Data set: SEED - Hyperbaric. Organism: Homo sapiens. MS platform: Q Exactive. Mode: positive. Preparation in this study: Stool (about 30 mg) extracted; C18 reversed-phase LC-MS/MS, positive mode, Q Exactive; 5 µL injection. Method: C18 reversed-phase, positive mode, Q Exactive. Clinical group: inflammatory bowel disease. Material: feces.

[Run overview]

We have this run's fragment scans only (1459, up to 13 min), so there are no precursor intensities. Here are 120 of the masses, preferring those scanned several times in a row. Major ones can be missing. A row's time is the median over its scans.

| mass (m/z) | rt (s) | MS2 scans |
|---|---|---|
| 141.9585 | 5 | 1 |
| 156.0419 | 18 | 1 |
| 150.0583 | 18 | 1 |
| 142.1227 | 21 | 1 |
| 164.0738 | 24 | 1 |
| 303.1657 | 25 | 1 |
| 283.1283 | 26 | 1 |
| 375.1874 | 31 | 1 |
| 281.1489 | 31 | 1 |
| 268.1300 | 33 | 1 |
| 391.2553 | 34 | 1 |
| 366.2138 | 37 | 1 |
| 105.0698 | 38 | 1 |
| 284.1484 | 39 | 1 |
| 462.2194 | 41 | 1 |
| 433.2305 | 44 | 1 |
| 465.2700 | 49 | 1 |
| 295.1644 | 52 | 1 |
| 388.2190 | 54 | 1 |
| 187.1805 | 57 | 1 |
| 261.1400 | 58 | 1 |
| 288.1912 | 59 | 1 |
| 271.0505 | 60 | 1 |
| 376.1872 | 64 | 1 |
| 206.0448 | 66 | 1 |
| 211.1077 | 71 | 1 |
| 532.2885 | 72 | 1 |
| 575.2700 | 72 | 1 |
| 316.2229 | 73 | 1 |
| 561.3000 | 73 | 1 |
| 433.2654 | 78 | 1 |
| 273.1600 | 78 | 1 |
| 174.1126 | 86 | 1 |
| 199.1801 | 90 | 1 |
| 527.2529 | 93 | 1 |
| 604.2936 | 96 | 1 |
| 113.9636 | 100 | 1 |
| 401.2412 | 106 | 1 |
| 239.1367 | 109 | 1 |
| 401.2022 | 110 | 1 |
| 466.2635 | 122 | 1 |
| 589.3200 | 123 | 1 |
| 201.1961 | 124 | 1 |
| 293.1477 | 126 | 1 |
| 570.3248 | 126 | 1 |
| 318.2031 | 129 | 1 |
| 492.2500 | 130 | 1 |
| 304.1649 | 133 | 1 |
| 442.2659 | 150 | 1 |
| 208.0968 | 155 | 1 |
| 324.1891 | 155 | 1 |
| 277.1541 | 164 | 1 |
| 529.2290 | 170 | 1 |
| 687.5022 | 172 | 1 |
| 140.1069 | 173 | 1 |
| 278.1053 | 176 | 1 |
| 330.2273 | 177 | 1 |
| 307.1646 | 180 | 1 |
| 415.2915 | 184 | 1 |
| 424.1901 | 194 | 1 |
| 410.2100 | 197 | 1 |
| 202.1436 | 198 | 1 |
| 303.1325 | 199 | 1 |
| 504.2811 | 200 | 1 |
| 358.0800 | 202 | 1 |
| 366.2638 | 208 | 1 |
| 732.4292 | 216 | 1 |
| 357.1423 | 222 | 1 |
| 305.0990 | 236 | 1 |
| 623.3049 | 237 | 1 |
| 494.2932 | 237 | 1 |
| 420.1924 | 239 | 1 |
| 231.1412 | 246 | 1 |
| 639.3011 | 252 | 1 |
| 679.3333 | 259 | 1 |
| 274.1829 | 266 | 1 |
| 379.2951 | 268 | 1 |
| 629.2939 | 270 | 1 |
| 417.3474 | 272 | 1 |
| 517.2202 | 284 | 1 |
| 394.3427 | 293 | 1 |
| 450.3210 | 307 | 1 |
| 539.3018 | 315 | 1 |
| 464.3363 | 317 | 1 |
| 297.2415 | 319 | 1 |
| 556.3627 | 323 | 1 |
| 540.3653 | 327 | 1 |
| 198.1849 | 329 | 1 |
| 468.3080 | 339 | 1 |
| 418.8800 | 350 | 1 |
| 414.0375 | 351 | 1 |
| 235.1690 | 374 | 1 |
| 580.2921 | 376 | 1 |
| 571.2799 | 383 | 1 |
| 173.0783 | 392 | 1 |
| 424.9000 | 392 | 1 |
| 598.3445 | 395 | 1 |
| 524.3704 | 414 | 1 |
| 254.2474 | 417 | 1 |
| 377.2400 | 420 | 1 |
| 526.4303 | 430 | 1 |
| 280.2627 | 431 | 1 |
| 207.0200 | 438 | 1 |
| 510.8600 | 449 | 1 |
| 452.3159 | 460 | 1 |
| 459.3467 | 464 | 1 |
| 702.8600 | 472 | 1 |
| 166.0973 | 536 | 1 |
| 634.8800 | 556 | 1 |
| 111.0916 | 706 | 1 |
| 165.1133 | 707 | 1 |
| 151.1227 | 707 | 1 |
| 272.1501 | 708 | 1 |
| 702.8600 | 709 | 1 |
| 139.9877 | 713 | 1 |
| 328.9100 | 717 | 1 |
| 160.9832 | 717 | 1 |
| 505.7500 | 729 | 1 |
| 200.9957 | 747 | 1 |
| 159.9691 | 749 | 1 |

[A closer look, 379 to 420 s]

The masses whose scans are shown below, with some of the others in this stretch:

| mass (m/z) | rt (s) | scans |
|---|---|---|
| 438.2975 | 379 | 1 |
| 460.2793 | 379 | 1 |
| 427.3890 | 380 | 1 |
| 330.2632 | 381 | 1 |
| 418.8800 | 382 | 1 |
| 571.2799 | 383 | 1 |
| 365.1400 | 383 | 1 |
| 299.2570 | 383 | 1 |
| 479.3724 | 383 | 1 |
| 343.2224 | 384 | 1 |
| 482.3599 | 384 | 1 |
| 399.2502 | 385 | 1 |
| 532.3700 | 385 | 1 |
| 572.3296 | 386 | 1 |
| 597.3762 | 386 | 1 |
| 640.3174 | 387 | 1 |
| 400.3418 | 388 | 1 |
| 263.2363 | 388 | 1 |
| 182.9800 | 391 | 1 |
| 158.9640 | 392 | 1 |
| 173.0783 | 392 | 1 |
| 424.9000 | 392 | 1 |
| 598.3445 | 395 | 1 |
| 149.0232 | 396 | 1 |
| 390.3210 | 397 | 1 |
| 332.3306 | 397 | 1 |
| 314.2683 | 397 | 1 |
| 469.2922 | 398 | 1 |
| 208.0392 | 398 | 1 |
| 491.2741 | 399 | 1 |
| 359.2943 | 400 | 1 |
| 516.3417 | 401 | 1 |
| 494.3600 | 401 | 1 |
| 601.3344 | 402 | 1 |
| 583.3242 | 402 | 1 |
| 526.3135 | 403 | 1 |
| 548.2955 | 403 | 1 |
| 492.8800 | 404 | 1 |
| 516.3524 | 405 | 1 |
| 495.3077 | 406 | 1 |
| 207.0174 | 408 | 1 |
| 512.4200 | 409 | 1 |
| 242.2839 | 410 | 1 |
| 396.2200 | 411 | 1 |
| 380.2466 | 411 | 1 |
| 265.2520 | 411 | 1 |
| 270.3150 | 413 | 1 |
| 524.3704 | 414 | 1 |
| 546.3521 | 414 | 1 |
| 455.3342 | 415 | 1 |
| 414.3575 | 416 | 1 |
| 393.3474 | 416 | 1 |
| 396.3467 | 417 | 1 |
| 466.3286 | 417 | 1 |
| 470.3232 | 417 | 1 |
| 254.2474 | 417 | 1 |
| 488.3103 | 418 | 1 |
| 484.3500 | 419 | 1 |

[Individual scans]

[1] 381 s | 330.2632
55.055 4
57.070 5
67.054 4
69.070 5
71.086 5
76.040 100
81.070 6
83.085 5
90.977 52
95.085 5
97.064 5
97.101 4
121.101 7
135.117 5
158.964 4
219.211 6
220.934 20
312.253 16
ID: Tentatively 3-hydroxyhexadecanoyl glycine, CCCCCCCCCCCCCC(O)CC(=O)NCC(=O)O or a related isomer (C18H35NO4, [M+H]+). Estimated probability 0.69. Class: Carboxylic acids and derivatives.
Fragment ions:
  57.070 = C4H9+
  69.070 = C5H9+
  71.086 = C5H11+
  76.040 = C2H6NO2+
  81.070 = C6H9+
  83.085 = C6H11+
  95.085 = C7H11+
  97.064 = C6H9O+
  121.101 = C9H13+
  135.117 = C10H15+
  219.211 = C16H27+
  312.253 = C18H34NO3+ loss of H2O

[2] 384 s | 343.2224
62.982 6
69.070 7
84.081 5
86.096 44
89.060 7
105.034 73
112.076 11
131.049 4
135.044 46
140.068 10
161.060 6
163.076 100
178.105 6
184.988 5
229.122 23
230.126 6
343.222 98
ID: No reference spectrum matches. No formula scored well. By mass alone: 112.076 C6H10NO+, 89.060 C4H9O2+, 86.096 C5H12N+, 84.081 C5H10N+, 69.070 C5H9+. Commonly read as 86.096 (leucine or isoleucine immonium), though other structures fit.

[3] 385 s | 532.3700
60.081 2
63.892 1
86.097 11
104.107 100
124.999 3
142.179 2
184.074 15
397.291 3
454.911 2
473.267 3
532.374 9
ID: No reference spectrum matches. No formula scored well. By mass alone: 104.107 C5H14NO+, 86.097 C5H12N+. Commonly read as 104.107 (choline), though other structures fit.

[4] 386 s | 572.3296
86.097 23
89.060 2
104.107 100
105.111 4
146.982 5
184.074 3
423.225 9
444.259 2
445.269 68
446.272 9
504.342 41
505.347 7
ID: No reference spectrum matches. No formula scored well. By mass alone: 104.107 C5H14NO+, 86.097 C5H12N+. Commonly read as 104.107 (choline), though other structures fit.

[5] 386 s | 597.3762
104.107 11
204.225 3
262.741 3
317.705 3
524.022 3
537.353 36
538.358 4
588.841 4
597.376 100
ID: Tentative composition C34H54NaO7+.

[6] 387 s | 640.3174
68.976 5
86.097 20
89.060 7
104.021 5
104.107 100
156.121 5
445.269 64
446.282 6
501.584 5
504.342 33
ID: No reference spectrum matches. No formula scored well. By mass alone: 104.107 C5H14NO+, 89.060 C4H9O2+, 86.097 C5H12N+. Commonly read as 104.107 (choline), 86.097 (leucine or isoleucine immonium), though other structures fit.

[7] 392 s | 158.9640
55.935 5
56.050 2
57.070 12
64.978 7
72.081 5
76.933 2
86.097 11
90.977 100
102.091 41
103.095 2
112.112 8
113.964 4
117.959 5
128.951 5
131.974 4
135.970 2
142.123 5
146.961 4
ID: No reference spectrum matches. No formula scored well.

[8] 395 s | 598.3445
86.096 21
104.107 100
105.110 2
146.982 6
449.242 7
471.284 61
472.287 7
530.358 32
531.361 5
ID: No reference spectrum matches. No formula scored well. By mass alone: 104.107 C5H14NO+, 86.096 C5H12N+. Commonly read as 104.107 (choline), 86.096 (leucine or isoleucine immonium), though other structures fit.

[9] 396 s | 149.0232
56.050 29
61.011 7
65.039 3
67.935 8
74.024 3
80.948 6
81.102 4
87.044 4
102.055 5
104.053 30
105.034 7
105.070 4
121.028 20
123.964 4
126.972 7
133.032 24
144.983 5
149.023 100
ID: Tentative composition C8H5O3+. This scan alone may not settle the call.

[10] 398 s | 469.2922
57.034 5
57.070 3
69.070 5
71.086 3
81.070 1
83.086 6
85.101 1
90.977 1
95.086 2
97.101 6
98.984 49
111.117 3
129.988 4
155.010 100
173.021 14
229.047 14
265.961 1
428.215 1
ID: [M+H]+ of LPG O-16:1, C22H45O8P. Estimated probability 0.93.
Fragment ions:
  57.034 = C3H5O+
  69.070 = C5H9+
  83.086 = C6H11+
  97.101 = C7H13+
  98.984 = H4O4P+
  155.010 = C3H8O5P+
  173.021 = C3H10O6P+
  229.047 = C6H14O7P+

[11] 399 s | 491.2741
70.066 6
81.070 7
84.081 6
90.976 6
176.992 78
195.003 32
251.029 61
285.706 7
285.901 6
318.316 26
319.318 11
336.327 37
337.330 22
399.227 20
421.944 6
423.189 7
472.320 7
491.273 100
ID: Elutes with scan 10, and together they fit one molecule, C22H45O8P, as [M+H]+ there and [M+Na]+ here. Probably LPG O-16:1, C22H45O8P, as [M+Na]+. This ion alone may not settle the call. Estimated probability 0.87.
Fragment ions:
  81.070 = C6H9+
  176.992 = C3H7NaO5P+
  195.003 = C3H9NaO6P+
  251.029 = C6H13NaO7P+
  399.227 = C19H37NaO5P+ loss of C3H8O3
  491.273 = C22H45NaO8P+ precursor

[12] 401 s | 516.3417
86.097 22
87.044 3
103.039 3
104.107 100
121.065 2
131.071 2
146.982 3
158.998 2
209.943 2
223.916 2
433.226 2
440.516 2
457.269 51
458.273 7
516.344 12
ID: C25H52NNaO6P+; most likely C25H52NO6P as [M+Na]+. No structure assigned. Estimated probability 0.97. Class: Glycerophospholipids.
Fragment ions:
  86.097 = C5H12N+
  104.107 = C5H14NO+
  457.269 = C22H43NaO6P+ loss of C3H9N
  516.344 = C25H52NNaO6P+ precursor

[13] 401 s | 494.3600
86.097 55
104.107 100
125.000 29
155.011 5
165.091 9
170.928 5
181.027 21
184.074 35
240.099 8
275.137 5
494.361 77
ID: Appears at about the same time as scan 12, and the two masses fit one molecule, C25H52NO6P, as [M+Na]+ there and [M+H]+ here. [M+H]+ of LPC O-17:1, C25H52NO6P. Estimated probability 0.96.
Fragment ions:
  86.097 = C5H12N+
  104.107 = C5H14NO+
  125.000 = C2H6O4P+
  155.011 = C3H8O5P+
  165.091 = C10H13O2+
  181.027 = C5H10O5P+
  184.074 = C5H15NO4P+
  240.099 = C8H19NO5P+
  494.361 = C25H53NO6P+ precursor

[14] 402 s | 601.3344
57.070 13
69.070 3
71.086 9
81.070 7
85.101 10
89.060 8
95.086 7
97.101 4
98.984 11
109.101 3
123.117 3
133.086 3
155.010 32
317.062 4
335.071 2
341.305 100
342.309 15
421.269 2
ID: Probably LPI 18:0, C27H53O12P, as [M+H]+. Estimated probability 0.73.
Fragment ions:
  57.070 = C4H9+
  71.086 = C5H11+
  81.070 = C6H9+
  85.101 = C6H13+
  89.060 = C4H9O2+
  95.086 = C7H11+
  98.984 = H4O4P+
  155.010 = C3H8O5P+
  341.305 = C21H41O3+

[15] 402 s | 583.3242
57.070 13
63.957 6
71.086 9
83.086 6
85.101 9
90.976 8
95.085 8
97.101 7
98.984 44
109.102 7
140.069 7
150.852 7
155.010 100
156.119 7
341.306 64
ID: Comes out with scan 14, and together they fit one molecule, C27H53O12P, as [M+H]+ there and [M+H-H2O]+ here. Probably LPI 18:0, C27H53O12P, as [M+H-H2O]+. Estimated probability 0.81.
Fragment ions:
  57.070 = C4H9+
  71.086 = C5H11+
  83.086 = C6H11+
  85.101 = C6H13+
  95.085 = C7H11+
  97.101 = C7H13+
  98.984 = H4O4P+
  109.102 = C8H13+
  155.010 = C3H8O5P+
  341.306 = C21H41O3+

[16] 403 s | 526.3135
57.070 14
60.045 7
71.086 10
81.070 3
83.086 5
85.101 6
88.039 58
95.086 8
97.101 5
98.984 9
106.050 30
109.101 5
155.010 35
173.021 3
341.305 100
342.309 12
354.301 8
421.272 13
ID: A weak lead: LPS 18:0, C24H48NO9P, [M+H]+. Estimated probability 0.69.
Fragment ions:
  57.070 = C4H9+
  60.045 = C2H6NO+
  71.086 = C5H11+
  83.086 = C6H11+
  85.101 = C6H13+
  88.039 = C3H6NO2+
  95.086 = C7H11+
  97.101 = C7H13+
  98.984 = H4O4P+
  106.050 = C3H8NO3+
  109.101 = C8H13+
  155.010 = C3H8O5P+
  341.305 = C21H41O3+ loss of C3H8NO6P
  354.301 = C21H40NO3+ loss of C3H9O6P
  421.272 = C21H42O6P+ loss of C3H7NO3

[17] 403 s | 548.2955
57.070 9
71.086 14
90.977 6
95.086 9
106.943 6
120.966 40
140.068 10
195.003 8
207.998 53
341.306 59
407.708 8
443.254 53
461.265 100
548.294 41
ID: Comes out with scan 16, and together they fit one molecule, C24H48NO9P, as [M+H]+ there and [M+Na]+ here. A weak lead: LPS 18:0, C24H48NO9P, [M+Na]+. Estimated probability 0.61.
Fragment ions:
  57.070 = C4H9+
  71.086 = C5H11+
  95.086 = C7H11+
  140.068 = C5H11NNaO2+
  195.003 = C3H9NaO6P+
  207.998 = C3H8NNaO6P+
  341.306 = C21H41O3+
  548.294 = C24H48NNaO9P+ precursor

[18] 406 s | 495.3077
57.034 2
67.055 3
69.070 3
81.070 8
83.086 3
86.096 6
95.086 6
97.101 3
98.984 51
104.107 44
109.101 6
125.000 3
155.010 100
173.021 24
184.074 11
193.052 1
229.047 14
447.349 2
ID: C24H48O8P+; most likely C24H47O8P as [M+H]+. No structure assigned. Estimated probability 0.97. Class: Glycerophospholipids.
Fragment ions:
  81.070 = C6H9+
  95.086 = C7H11+
  98.984 = H4O4P+
  109.101 = C8H13+
  155.010 = C3H8O5P+
  173.021 = C3H10O6P+
  229.047 = C6H14O7P+

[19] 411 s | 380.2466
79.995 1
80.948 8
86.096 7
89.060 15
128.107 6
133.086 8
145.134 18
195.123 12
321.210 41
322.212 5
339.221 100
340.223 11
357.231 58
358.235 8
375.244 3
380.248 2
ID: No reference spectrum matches. No formula scored well. By mass alone: 145.134 C7H17N2O+, 133.086 C6H13O3+, 128.107 C7H14NO+, 89.060 C4H9O2+, 86.096 C5H12N+.

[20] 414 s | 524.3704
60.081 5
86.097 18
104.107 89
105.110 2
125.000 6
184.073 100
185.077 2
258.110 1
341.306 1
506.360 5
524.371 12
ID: LPC 18:0, C26H54NO7P, [M+H]+; lysophosphatidylcholine by its class-specific fragments.
Fragment ions:
  60.081 = C3H10N+
  86.097 = C5H12N+
  104.107 = C5H14NO+
  125.000 = C2H6O4P+
  184.073 = C5H15NO4P+
  506.360 = C26H53NO6P+ loss of H2O
  524.371 = C26H55NO7P+ precursor

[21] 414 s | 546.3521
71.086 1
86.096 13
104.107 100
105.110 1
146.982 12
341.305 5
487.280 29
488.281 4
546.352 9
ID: Elutes with scan 20, and the two masses fit one molecule, C26H54NO7P, as [M+H]+ there and [M+Na]+ here. The ion is then C26H54NNaO7P+.
Fragment ions:
  86.096 = C5H12N+
  104.107 = C5H14NO+
  146.982 = C2H5NaO4P+
  341.305 = C21H41O3+
  487.280 = C23H45NaO7P+ loss of C3H9N
  546.352 = C26H54NNaO7P+ precursor

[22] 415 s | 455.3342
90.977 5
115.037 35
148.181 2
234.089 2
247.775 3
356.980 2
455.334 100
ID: Tentative composition C24H48NaO6+. Estimated probability 0.72.
Fragment ions:
  115.037 = C3H8NaO3+
  455.334 = C24H48NaO6+ precursor

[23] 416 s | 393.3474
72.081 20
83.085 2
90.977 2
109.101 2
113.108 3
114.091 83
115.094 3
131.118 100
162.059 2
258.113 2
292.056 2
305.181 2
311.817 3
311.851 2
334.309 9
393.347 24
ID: C24H45N2O2+; most likely C24H44N2O2 as [M+H]+. No structure assigned. Estimated probability 0.89.
Fragment ions:
  72.081 = C4H10N+
  114.091 = C6H12NO+
  131.118 = C6H15N2O+
  334.309 = C22H40NO+ loss of C2H5NO
  393.347 = C24H45N2O2+ precursor

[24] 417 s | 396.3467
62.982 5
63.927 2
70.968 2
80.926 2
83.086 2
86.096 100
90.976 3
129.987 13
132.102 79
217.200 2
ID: C24H46NO3+; most likely C24H45NO3 as [M+H]+. No structure assigned. Estimated probability 0.96. Class: Carboxylic acids and derivatives.
Fragment ions:
  86.096 = C5H12N+
  132.102 = C6H14NO2+

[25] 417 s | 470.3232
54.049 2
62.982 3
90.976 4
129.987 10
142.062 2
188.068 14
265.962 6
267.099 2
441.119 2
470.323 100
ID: Composition C27H45NNaO4+; not identified further. This scan alone may not settle the call.

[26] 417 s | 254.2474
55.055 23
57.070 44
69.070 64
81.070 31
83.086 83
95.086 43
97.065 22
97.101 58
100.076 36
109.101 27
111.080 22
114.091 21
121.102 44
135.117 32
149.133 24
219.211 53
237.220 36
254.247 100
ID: C16H32NO+; most likely C16H31NO as [M+H]+. No structure assigned. Estimated probability 0.75. Class: Fatty Acyls.
Fragment ions:
  55.055 = C4H7+ loss of C12H25NO
  57.070 = C4H9+ loss of C12H23NO
  69.070 = C5H9+ loss of C11H23NO
  81.070 = C6H9+ loss of C10H23NO
  83.086 = C6H11+ loss of C10H21NO
  95.086 = C7H11+ loss of C9H21NO
  97.065 = C6H9O+ loss of C10H23N
  97.101 = C7H13+ loss of C9H19NO
  100.076 = C5H10NO+ loss of C11H22
  109.101 = C8H13+ loss of C8H19NO
  111.080 = C7H11O+ loss of C9H21N
  114.091 = C6H12NO+ loss of C10H20
  121.102 = C9H13+
  135.117 = C10H15+
  219.211 = C16H27+ loss of H2O + NH3
  237.220 = C16H29O+ loss of NH3
  254.247 = C16H32NO+ precursor

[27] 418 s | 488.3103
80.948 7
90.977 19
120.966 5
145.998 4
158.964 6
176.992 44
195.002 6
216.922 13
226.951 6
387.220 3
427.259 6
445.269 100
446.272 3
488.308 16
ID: Probably LPE O-18:1, C23H48NO6P, as [M+Na]+. Estimated probability 0.70.
Fragment ions:
  145.998 = C2H6NNaO3P+
  176.992 = C3H7NaO5P+
  195.002 = C3H9NaO6P+
  427.259 = C21H41NaO5P+ loss of C2H7NO
  445.269 = C21H43NaO6P+ loss of C2H5N
  488.308 = C23H48NNaO6P+ precursor

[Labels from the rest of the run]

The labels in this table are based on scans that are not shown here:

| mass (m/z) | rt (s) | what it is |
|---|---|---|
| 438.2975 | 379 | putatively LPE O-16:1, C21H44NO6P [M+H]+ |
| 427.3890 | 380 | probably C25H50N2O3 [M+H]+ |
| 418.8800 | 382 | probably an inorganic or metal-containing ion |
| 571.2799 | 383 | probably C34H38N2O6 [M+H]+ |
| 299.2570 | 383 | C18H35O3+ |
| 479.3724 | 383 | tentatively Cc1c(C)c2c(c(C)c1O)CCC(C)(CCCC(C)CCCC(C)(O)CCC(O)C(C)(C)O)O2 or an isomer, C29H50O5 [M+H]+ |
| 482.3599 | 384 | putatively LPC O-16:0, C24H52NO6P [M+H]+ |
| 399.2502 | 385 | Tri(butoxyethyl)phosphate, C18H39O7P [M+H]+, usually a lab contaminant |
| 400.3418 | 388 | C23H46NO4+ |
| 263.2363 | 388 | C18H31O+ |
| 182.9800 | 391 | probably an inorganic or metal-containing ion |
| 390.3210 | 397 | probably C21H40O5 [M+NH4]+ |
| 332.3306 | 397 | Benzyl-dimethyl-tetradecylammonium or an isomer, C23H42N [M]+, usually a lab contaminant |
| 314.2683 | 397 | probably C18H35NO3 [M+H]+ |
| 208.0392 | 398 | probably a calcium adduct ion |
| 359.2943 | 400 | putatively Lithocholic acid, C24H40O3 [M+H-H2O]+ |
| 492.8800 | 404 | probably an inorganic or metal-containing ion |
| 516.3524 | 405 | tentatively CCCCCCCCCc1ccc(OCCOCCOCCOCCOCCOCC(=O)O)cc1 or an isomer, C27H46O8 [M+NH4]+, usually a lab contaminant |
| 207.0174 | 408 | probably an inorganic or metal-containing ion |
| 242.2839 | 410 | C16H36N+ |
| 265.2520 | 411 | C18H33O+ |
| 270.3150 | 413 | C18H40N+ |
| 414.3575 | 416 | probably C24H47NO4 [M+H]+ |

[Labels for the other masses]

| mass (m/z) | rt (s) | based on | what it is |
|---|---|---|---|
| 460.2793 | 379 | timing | probably [M+Na]+ of the molecule that gives 438.2975 (putatively LPE O-16:1) |
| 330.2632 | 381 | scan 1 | tentatively 3-hydroxyhexadecanoyl glycine or an isomer, C18H35NO4 [M+H]+ |
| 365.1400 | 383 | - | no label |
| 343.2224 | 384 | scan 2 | no label |
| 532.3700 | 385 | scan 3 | no label |
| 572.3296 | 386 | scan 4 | no label |
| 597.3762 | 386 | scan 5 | tentatively C34H54NaO7+ |
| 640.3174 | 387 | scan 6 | no label |
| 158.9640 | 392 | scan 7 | no label |
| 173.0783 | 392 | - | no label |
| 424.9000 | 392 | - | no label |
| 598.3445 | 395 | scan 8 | no label |
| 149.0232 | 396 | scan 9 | tentatively C8H5O3+ |
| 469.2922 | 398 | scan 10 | LPG O-16:1, C22H45O8P [M+H]+ |
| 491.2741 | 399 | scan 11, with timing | probably [M+Na]+ of the molecule that gives 469.2922 (LPG O-16:1) |
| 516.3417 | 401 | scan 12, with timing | probably [M+Na]+ of the molecule that gives 494.3600 (LPC O-17:1) |
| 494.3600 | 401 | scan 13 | LPC O-17:1, C25H52NO6P [M+H]+ |
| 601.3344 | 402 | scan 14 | likely LPI 18:0, C27H53O12P [M+H]+ |
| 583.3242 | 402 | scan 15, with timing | probably [M+H-H2O]+ of the molecule that gives 601.3344 (likely LPI 18:0) |
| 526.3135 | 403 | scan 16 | tentatively LPS 18:0, C24H48NO9P [M+H]+ |
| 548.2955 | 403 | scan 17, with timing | probably [M+Na]+ of the molecule that gives 526.3135 (tentatively LPS 18:0) |
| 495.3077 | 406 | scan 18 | probably C24H47O8P [M+H]+ |
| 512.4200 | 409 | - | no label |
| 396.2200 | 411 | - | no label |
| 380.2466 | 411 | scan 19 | no label |
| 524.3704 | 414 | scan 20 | LPC 18:0, C26H54NO7P [M+H]+ |
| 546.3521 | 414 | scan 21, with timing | probably [M+Na]+ of the molecule that gives 524.3704 (LPC 18:0) |
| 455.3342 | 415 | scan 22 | tentatively C24H48NaO6+ |
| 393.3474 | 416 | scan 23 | probably C24H44N2O2 [M+H]+ |
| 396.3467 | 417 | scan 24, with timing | probably [M+H-H2O]+ of the molecule that gives 414.3575 (C24H47NO4) |
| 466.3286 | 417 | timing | probably [M+H]+ of the molecule that gives 488.3103 (likely LPE O-18:1) |
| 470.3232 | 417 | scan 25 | probably C27H45NNaO4+ |
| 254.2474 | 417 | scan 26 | probably C16H31NO [M+H]+ |
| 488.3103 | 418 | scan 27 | likely LPE O-18:1, C23H48NO6P [M+Na]+ |
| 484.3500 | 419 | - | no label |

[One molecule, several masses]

- At 379 s, 2 masses probably come from one molecule, putatively LPE O-16:1 (C21H44NO6P): 438.2975 [M+H]+ and 460.2793 [M+Na]+.
- At 398 s, 2 masses probably come from one molecule, LPG O-16:1 (C22H45O8P): 469.2922 [M+H]+ and 491.2741 [M+Na]+.
- At 401 s, 2 masses probably come from one molecule, LPC O-17:1 (C25H52NO6P): 494.3600 [M+H]+ and 516.3417 [M+Na]+.
- At 402 s, 2 masses probably come from one molecule, likely LPI 18:0 (C27H53O12P): 601.3344 [M+H]+ and 583.3242 [M+H-H2O]+.
- At 403 s, 2 masses probably come from one molecule, tentatively LPS 18:0 (C24H48NO9P): 526.3135 [M+H]+ and 548.2955 [M+Na]+.
- At 414 s, 2 masses probably come from one molecule, LPC 18:0 (C26H54NO7P): 524.3704 [M+H]+ and 546.3521 [M+Na]+.
- At 416 s, 2 masses probably come from one molecule, C24H47NO4: 414.3575 [M+H]+ and 396.3467 [M+H-H2O]+.
- At 418 s, 2 masses probably come from one molecule, likely LPE O-18:1 (C23H48NO6P): 488.3103 [M+Na]+ and 466.3286 [M+H]+.